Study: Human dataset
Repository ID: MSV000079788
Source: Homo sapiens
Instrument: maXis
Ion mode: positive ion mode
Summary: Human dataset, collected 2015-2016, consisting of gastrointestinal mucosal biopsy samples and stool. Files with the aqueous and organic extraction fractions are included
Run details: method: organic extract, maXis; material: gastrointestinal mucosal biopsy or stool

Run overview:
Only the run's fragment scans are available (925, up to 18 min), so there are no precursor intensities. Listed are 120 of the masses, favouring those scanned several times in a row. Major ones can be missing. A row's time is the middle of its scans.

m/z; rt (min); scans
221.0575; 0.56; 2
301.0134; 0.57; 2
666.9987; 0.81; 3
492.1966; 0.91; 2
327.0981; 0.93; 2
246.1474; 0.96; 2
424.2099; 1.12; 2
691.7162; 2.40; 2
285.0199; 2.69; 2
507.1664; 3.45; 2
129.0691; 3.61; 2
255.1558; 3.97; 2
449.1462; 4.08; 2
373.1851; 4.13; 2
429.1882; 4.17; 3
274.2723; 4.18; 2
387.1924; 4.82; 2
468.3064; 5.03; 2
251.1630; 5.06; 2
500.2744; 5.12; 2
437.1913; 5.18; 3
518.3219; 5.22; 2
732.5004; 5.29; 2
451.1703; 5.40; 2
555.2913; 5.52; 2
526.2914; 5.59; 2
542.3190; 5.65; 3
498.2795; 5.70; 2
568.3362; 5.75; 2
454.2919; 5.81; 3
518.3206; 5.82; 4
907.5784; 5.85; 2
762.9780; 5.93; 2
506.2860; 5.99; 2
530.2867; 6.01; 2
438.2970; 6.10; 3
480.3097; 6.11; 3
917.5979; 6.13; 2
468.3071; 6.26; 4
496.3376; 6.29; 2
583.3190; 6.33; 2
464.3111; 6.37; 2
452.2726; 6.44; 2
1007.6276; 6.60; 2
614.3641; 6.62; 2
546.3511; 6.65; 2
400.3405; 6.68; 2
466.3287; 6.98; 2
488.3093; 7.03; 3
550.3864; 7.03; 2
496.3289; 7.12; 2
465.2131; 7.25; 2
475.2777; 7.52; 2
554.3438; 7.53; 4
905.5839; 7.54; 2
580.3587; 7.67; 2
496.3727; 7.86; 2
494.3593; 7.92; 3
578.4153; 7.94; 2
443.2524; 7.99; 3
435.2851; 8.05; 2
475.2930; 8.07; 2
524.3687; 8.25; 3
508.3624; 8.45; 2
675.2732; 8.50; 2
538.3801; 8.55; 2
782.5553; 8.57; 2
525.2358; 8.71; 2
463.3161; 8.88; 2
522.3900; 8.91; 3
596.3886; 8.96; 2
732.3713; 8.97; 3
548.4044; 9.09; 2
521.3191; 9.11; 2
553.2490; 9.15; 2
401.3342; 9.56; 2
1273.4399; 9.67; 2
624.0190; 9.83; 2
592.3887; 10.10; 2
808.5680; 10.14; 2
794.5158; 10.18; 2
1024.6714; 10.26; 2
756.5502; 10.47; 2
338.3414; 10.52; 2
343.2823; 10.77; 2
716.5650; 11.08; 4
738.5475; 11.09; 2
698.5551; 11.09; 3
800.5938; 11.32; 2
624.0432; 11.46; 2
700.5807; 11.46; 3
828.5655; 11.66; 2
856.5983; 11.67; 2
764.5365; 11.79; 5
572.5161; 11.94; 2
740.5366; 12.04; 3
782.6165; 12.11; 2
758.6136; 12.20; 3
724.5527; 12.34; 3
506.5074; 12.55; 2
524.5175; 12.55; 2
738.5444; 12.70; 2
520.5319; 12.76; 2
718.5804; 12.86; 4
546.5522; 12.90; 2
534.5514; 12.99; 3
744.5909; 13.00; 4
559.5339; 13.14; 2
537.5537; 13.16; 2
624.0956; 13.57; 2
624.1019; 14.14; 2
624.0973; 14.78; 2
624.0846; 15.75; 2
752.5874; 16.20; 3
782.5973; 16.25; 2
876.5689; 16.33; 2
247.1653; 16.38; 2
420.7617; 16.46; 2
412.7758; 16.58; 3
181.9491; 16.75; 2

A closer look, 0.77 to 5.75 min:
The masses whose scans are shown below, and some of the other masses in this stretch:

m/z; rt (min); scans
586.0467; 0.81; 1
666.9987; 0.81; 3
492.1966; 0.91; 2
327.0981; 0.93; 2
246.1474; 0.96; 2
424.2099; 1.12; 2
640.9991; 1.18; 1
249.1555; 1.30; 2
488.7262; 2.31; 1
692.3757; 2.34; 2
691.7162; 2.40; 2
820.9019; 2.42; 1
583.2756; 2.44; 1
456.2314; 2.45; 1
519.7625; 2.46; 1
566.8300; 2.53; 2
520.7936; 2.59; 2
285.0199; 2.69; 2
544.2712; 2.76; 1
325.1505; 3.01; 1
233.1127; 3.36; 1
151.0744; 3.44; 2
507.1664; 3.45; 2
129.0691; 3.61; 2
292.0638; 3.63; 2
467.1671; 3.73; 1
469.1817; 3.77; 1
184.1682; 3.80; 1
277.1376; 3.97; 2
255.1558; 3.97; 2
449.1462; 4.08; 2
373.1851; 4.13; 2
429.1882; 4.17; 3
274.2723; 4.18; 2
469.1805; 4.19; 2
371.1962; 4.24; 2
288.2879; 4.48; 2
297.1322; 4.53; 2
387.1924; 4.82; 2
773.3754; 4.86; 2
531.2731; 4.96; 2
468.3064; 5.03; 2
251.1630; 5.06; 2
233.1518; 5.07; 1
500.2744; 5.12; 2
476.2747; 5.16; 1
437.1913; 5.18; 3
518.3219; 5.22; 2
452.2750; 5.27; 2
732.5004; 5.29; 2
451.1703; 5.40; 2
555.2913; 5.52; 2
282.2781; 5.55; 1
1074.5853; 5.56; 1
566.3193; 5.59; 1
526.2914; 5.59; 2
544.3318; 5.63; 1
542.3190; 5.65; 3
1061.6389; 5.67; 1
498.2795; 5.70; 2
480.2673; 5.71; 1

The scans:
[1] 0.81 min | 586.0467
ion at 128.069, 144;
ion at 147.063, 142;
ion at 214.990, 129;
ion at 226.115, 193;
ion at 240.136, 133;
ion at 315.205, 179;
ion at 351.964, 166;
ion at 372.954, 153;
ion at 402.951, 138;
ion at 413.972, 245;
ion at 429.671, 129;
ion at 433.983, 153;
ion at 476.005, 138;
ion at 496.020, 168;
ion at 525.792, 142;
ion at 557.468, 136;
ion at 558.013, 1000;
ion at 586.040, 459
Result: Mass differences fit C2H4 to 558.013.

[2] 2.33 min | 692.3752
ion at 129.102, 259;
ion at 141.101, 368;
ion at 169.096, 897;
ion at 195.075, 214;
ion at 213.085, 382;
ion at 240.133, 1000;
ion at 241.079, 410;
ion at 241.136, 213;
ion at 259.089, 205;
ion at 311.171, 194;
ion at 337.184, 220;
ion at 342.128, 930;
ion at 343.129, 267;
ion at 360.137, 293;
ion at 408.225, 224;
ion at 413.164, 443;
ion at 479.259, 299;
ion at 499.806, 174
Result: Not annotated.

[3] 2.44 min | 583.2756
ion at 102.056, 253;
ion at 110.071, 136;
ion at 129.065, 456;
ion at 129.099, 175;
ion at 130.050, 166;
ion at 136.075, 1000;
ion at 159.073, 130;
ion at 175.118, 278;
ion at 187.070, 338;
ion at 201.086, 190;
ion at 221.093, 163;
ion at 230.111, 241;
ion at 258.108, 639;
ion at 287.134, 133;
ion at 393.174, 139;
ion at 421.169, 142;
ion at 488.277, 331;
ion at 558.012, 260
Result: Fragments with one fitting formula: 102.056 C4H8NO2+.

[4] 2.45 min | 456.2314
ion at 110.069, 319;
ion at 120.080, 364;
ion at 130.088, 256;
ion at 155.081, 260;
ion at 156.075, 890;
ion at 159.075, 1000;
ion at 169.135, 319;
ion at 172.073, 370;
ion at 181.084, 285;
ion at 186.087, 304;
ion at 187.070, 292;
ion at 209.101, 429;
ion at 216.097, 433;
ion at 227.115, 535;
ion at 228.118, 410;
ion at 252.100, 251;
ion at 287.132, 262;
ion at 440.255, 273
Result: Fragments with one fitting formula: 120.080 C8H10N+.

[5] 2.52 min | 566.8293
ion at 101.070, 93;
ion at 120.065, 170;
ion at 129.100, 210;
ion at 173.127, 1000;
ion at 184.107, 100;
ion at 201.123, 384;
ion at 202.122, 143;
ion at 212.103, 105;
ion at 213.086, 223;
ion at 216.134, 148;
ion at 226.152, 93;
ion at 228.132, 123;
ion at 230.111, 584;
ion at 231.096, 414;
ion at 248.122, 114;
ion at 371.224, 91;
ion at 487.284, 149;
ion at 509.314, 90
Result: Fragments with one fitting formula: 120.065 C4H10NO3+, 101.070 C4H9N2O+.

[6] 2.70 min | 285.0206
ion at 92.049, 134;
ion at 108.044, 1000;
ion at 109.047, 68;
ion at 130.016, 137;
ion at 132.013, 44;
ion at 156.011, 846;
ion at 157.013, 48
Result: Sulfachloropyridazine, Nc1ccc(S(=O)(=O)Nc2ccc(Cl)nn2)cc1 or a close isomer (C10H9ClN4O2S, [M+H]+). Class: Benzene and substituted derivatives.
Chance of each structure for C10H9ClN4O2S [M+H]+: Sulfachloropyridazine, Nc1ccc(S(=O)(=O)Nc2ccc(Cl)nn2)cc1, p=45%; Sulfaclozine, Nc1ccc(S(=O)(=O)Nc2cncc(Cl)n2)cc1, p=4%; none of these, p=51%
Peaks: 92.049: C6H6N+ (loss of C4H4ClN3O2S); 108.044: C6H6NO+ (loss of C4H4ClN3OS); 130.016: C4H5ClN3+ (loss of C6H5NO2S); 156.011: C6H6NO2S+ (loss of C4H4ClN3)

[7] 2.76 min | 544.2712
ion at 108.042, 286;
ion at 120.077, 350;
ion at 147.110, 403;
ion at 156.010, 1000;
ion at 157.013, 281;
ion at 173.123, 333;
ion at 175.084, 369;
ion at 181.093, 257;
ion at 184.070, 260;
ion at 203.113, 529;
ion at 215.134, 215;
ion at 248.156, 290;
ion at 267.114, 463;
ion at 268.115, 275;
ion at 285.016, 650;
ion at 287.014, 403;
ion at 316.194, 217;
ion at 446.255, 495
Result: Ranked ion formulas (unconfirmed): C30H42NO6S+ 0.09.

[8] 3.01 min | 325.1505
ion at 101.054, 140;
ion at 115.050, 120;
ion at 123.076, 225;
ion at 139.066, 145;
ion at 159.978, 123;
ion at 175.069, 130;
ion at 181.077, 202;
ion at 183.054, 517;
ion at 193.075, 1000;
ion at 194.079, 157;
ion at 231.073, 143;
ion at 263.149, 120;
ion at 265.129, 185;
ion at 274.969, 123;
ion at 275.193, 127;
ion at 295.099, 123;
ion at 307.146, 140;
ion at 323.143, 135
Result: Mass differences fit C2H4O2 to 265.129.

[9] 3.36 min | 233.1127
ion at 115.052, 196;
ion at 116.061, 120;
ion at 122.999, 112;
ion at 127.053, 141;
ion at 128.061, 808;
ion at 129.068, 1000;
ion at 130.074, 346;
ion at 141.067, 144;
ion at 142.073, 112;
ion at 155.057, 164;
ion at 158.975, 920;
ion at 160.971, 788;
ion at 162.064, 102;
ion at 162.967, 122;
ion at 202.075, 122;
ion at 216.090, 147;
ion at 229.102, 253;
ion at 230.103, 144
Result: Composition C12H18NaO3+; not identified further. This ion alone may not settle the call.
Peaks: 127.053: C10H7+

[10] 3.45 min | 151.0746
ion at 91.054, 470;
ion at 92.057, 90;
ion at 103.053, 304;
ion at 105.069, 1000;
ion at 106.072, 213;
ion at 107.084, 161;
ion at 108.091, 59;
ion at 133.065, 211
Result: Likely formula C9H10O2 ([M+H]+, ion C9H11O2+). Class: Benzene and substituted derivatives.
Chance of each structure for C9H10O2 [M+H]+: 3,5-dimethylbenzoic acid, Cc1cc(C)cc(C(=O)O)c1, p=12%; 3,4-Dimethylbenzoic acid, Cc1ccc(C(=O)O)cc1C, p=5%; 2,4-dimethylbenzoic acid, Cc1ccc(C(=O)O)c(C)c1, p=4%; none of these, p=79%
Peaks: 91.054: C7H7+ (loss of C2H4O2); 103.053: C8H7+ (loss of CH4O2); 105.069: C8H9+ (loss of CH2O2); 107.084: C8H11+ (loss of CO2); 133.065: C9H9O+ (loss of H2O)

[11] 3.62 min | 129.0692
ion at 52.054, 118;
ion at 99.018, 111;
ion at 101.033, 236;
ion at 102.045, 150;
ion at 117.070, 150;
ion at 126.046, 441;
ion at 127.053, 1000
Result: Composition C10H9+; not identified further.

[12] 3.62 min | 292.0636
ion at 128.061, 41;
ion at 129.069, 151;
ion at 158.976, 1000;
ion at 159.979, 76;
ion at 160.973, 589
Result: Composition C16H16Cl2N+; not identified further. Class: Tetralins.
Peaks: 129.069: C10H9+ (loss of C6H7Cl2N); 158.976: C7H5Cl2+ (loss of C9H11N)

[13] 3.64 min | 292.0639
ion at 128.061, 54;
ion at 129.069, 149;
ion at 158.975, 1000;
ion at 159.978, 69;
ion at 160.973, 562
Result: Composition C16H16Cl2N+; not identified further.
Peaks: 129.069: C10H9+ (loss of C6H7Cl2N); 158.975: C7H5Cl2+ (loss of C9H11N)

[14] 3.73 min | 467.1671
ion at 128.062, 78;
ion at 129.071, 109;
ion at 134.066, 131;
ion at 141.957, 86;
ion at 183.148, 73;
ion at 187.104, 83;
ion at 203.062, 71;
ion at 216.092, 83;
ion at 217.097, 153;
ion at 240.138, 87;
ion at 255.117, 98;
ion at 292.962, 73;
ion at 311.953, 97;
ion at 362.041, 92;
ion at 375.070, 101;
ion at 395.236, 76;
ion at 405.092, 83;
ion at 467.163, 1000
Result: Best ion formula, uncertain: C24H28NaO8+. This ion alone may not settle the call.

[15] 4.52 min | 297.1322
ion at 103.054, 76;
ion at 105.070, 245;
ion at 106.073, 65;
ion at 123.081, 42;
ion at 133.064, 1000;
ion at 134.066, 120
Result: Likely formula C15H20O6 ([M+H]+, ion C15H21O6+).
Peaks: 103.054: C8H7+ (loss of C7H14O6); 105.070: C8H9+ (loss of C7H12O6); 123.081: C8H11O+ (loss of C7H10O5); 133.064: C9H9O+ (loss of C6H12O5)

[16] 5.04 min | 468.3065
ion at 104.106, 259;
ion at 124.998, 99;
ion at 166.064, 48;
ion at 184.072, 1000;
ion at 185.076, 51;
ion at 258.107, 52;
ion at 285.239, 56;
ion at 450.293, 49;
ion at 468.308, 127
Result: [M+H]+ of LPC 14:0, C22H46NO7P (rule-based lipid annotation).
Peaks: 104.106: C5H14NO+; 124.998: C2H6O4P+; 166.064: C12H8N+; 184.072: C5H15NO4P+; 258.107: C8H21NO6P+; 285.239: C17H33O3+ (loss of C5H14NO4P); 450.293: C22H45NO6P+ (loss of H2O); 468.308: C22H47NO7P+ (precursor)

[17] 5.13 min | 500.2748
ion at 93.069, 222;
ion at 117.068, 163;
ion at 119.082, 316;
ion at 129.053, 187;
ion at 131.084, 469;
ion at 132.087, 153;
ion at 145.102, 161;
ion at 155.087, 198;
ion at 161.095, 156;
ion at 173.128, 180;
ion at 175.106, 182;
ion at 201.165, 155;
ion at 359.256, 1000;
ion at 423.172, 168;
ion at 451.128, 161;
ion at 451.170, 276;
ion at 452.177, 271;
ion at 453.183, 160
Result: LPE 20:5, C25H42NO7P, [M+H]+; lysophosphatidylethanolamine by its class-specific fragments.
Peaks: 93.069: C7H9+; 117.068: C9H9+; 129.053: C6H9O3+; 131.084: C10H11+; 145.102: C11H13+; 161.095: C11H13O+; 359.256: C23H35O3+ (loss of C2H8NO4P)

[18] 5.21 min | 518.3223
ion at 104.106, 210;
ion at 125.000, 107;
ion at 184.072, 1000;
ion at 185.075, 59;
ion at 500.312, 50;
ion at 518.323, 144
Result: [M+H]+ of LPC 18:3, C26H48NO7P (rule-based lipid annotation). The chain is known only by its carbons and double bonds.
Peaks: 104.106: C5H14NO+; 125.000: C2H6O4P+; 184.072: C5H15NO4P+; 500.312: C26H47NO6P+ (loss of H2O); 518.323: C26H49NO7P+ (precursor)

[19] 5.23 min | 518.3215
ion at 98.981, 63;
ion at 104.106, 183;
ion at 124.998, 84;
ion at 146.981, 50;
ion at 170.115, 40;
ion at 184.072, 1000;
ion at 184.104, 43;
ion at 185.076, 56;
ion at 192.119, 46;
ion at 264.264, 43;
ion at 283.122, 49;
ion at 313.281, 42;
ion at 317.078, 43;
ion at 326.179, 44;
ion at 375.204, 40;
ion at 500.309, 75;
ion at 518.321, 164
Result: Likely formula C26H48NO7P ([M+H]+, ion C26H49NO7P+). Class: Glycerophospholipids.
Peaks: 104.106: C5H14NO+; 124.998: C2H6O4P+; 170.115: C9H16NO2+; 184.072: C5H15NO4P+; 500.309: C26H47NO6P+ (loss of H2O); 518.321: C26H49NO7P+ (precursor)

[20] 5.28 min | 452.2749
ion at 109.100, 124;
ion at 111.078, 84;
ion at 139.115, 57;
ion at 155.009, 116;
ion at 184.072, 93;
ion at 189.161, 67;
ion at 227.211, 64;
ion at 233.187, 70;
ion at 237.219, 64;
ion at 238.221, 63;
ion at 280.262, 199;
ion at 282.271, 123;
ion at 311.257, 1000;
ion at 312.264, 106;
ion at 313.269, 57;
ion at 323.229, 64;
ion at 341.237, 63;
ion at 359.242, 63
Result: Composition C21H43NO7P+; not identified further.
Peaks: 109.100: C8H13+; 155.009: C3H8O5P+; 184.072: C5H15NO4P+; 189.161: C14H21+; 233.187: C16H25O+; 237.219: C16H29O+; 280.262: C18H34NO+ (loss of C3H9O6P); 311.257: C19H35O3+ (loss of C2H8NO4P); 313.269: C19H37O3+ (loss of C2H6NO4P)

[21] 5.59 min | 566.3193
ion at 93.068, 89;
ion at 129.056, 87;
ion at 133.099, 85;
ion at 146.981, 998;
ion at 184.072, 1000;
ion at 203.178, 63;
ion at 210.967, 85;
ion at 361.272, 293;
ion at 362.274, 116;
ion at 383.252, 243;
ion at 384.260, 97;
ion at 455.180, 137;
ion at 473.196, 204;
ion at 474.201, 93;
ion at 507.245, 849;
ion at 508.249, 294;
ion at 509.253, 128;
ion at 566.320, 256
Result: Composition C28H50NNaO7P+; not identified further. Class: Glycerophospholipids.
Peaks: 146.981: C2H5NaO4P+; 203.178: C15H23+; 507.245: C25H41NaO7P+ (loss of C3H9N); 566.320: C28H50NNaO7P+ (precursor)

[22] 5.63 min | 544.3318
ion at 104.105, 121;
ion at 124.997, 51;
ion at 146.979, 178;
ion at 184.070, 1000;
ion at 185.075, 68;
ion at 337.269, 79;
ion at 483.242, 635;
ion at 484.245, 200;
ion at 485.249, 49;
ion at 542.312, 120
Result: [M+H]+ of LPC 20:4, C28H50NO7P.

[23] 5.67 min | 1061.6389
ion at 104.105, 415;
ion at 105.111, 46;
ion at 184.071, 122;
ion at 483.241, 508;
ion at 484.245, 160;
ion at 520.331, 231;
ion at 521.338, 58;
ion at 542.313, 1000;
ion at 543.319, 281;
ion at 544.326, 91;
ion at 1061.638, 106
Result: Composition C52H100N2NaO14P2+; not identified further. This ion alone may not settle the call. Some main peaks are unassigned, so the spectrum may be mixed.

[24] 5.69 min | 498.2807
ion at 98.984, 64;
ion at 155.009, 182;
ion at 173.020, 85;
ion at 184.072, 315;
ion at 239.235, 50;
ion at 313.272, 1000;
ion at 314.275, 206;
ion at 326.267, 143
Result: A weak lead: LPS 16:0, C22H44NO9P, [M+H]+.
Peaks: 98.984: H4O4P+; 155.009: C3H8O5P+; 173.020: C3H10O6P+; 184.072: C5H15NO4P+; 239.235: C16H31O+; 313.272: C19H37O3+ (loss of C3H8NO6P); 326.267: C19H36NO3+ (loss of C3H9O6P)

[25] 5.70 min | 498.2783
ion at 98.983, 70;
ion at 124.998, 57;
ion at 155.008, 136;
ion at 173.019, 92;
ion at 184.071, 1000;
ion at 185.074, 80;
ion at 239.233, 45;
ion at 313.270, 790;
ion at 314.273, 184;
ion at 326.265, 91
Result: [M+H]+ of LPS 16:0, C22H44NO9P.
Peaks: 98.983: H4O4P+; 124.998: C2H6O4P+; 155.008: C3H8O5P+; 173.019: C3H10O6P+; 184.071: C5H15NO4P+; 313.270: C19H37O3+ (loss of C3H8NO6P); 326.265: C19H36NO3+ (loss of C3H9O6P)

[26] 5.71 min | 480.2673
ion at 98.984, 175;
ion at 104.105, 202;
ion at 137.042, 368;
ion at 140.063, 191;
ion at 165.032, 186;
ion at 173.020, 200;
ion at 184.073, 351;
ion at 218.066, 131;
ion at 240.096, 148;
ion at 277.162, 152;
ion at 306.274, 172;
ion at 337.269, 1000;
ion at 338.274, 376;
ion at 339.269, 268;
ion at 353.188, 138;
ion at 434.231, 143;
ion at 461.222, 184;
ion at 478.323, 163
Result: Likely the lipid PE 17:1 (C22H42NO8P, [M+H]+). This scan alone may not settle the call.
Peaks: 98.984: H4O4P+; 104.105: C5H14NO+; 137.042: C4H9O5+; 173.020: C3H10O6P+; 184.073: C5H15NO4P+; 337.269: C21H37O3+ (loss of CH6NO5P); 353.188: C19H30O4P+; 434.231: C20H37NO7P+ (loss of C2H6O)

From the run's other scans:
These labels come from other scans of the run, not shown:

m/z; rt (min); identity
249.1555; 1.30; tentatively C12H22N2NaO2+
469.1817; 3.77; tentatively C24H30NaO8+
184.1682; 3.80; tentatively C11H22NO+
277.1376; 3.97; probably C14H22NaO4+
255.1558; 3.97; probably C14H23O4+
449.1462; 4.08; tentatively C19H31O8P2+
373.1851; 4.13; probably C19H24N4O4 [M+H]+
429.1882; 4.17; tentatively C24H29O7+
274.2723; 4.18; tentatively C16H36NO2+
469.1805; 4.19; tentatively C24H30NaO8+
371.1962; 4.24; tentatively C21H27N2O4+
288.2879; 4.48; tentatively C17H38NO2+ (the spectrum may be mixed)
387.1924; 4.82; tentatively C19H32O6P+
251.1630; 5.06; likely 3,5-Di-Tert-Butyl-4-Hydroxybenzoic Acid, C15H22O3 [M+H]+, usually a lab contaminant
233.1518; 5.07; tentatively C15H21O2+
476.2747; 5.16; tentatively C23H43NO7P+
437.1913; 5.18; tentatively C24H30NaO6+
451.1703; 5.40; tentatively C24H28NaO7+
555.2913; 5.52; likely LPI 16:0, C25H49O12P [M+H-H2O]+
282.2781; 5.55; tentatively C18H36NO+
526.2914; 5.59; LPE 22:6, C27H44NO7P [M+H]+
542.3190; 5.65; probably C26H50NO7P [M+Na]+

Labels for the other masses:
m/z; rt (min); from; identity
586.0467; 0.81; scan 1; no label
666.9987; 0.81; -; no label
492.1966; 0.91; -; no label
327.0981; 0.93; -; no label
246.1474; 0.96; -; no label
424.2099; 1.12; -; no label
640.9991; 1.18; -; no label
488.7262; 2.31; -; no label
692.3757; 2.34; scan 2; no label
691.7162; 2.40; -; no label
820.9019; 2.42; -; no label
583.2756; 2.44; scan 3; no label
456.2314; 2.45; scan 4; no label
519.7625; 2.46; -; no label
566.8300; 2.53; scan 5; no label
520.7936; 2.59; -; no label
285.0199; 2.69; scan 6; Sulfachloropyridazine or an isomer, C10H9ClN4O2S [M+H]+, often an added standard
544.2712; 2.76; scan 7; no label
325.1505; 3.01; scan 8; no label
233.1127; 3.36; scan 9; probably C12H18NaO3+
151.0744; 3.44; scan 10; probably C9H10O2 [M+H]+
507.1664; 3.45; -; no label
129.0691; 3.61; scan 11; probably C10H9+
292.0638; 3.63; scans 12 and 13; C16H16Cl2N+
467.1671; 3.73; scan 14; tentatively C24H28NaO8+
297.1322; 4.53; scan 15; probably C15H20O6 [M+H]+
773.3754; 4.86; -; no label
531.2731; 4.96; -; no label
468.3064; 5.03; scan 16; LPC 14:0, C22H46NO7P [M+H]+
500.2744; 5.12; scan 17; LPE 20:5, C25H42NO7P [M+H]+
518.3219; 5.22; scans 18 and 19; LPC 18:3, C26H48NO7P [M+H]+
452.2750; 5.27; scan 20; C21H43NO7P+
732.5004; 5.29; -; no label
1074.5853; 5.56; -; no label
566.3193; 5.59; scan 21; C28H50NNaO7P+
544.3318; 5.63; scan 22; likely LPC 20:4, C28H50NO7P [M+H]+
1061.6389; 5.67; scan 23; probably C52H100N2NaO14P2+ (the spectrum may be mixed)
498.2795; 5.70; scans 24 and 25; LPS 16:0, C22H44NO9P [M+H]+
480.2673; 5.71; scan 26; likely PE 17:1, C22H42NO8P [M+H]+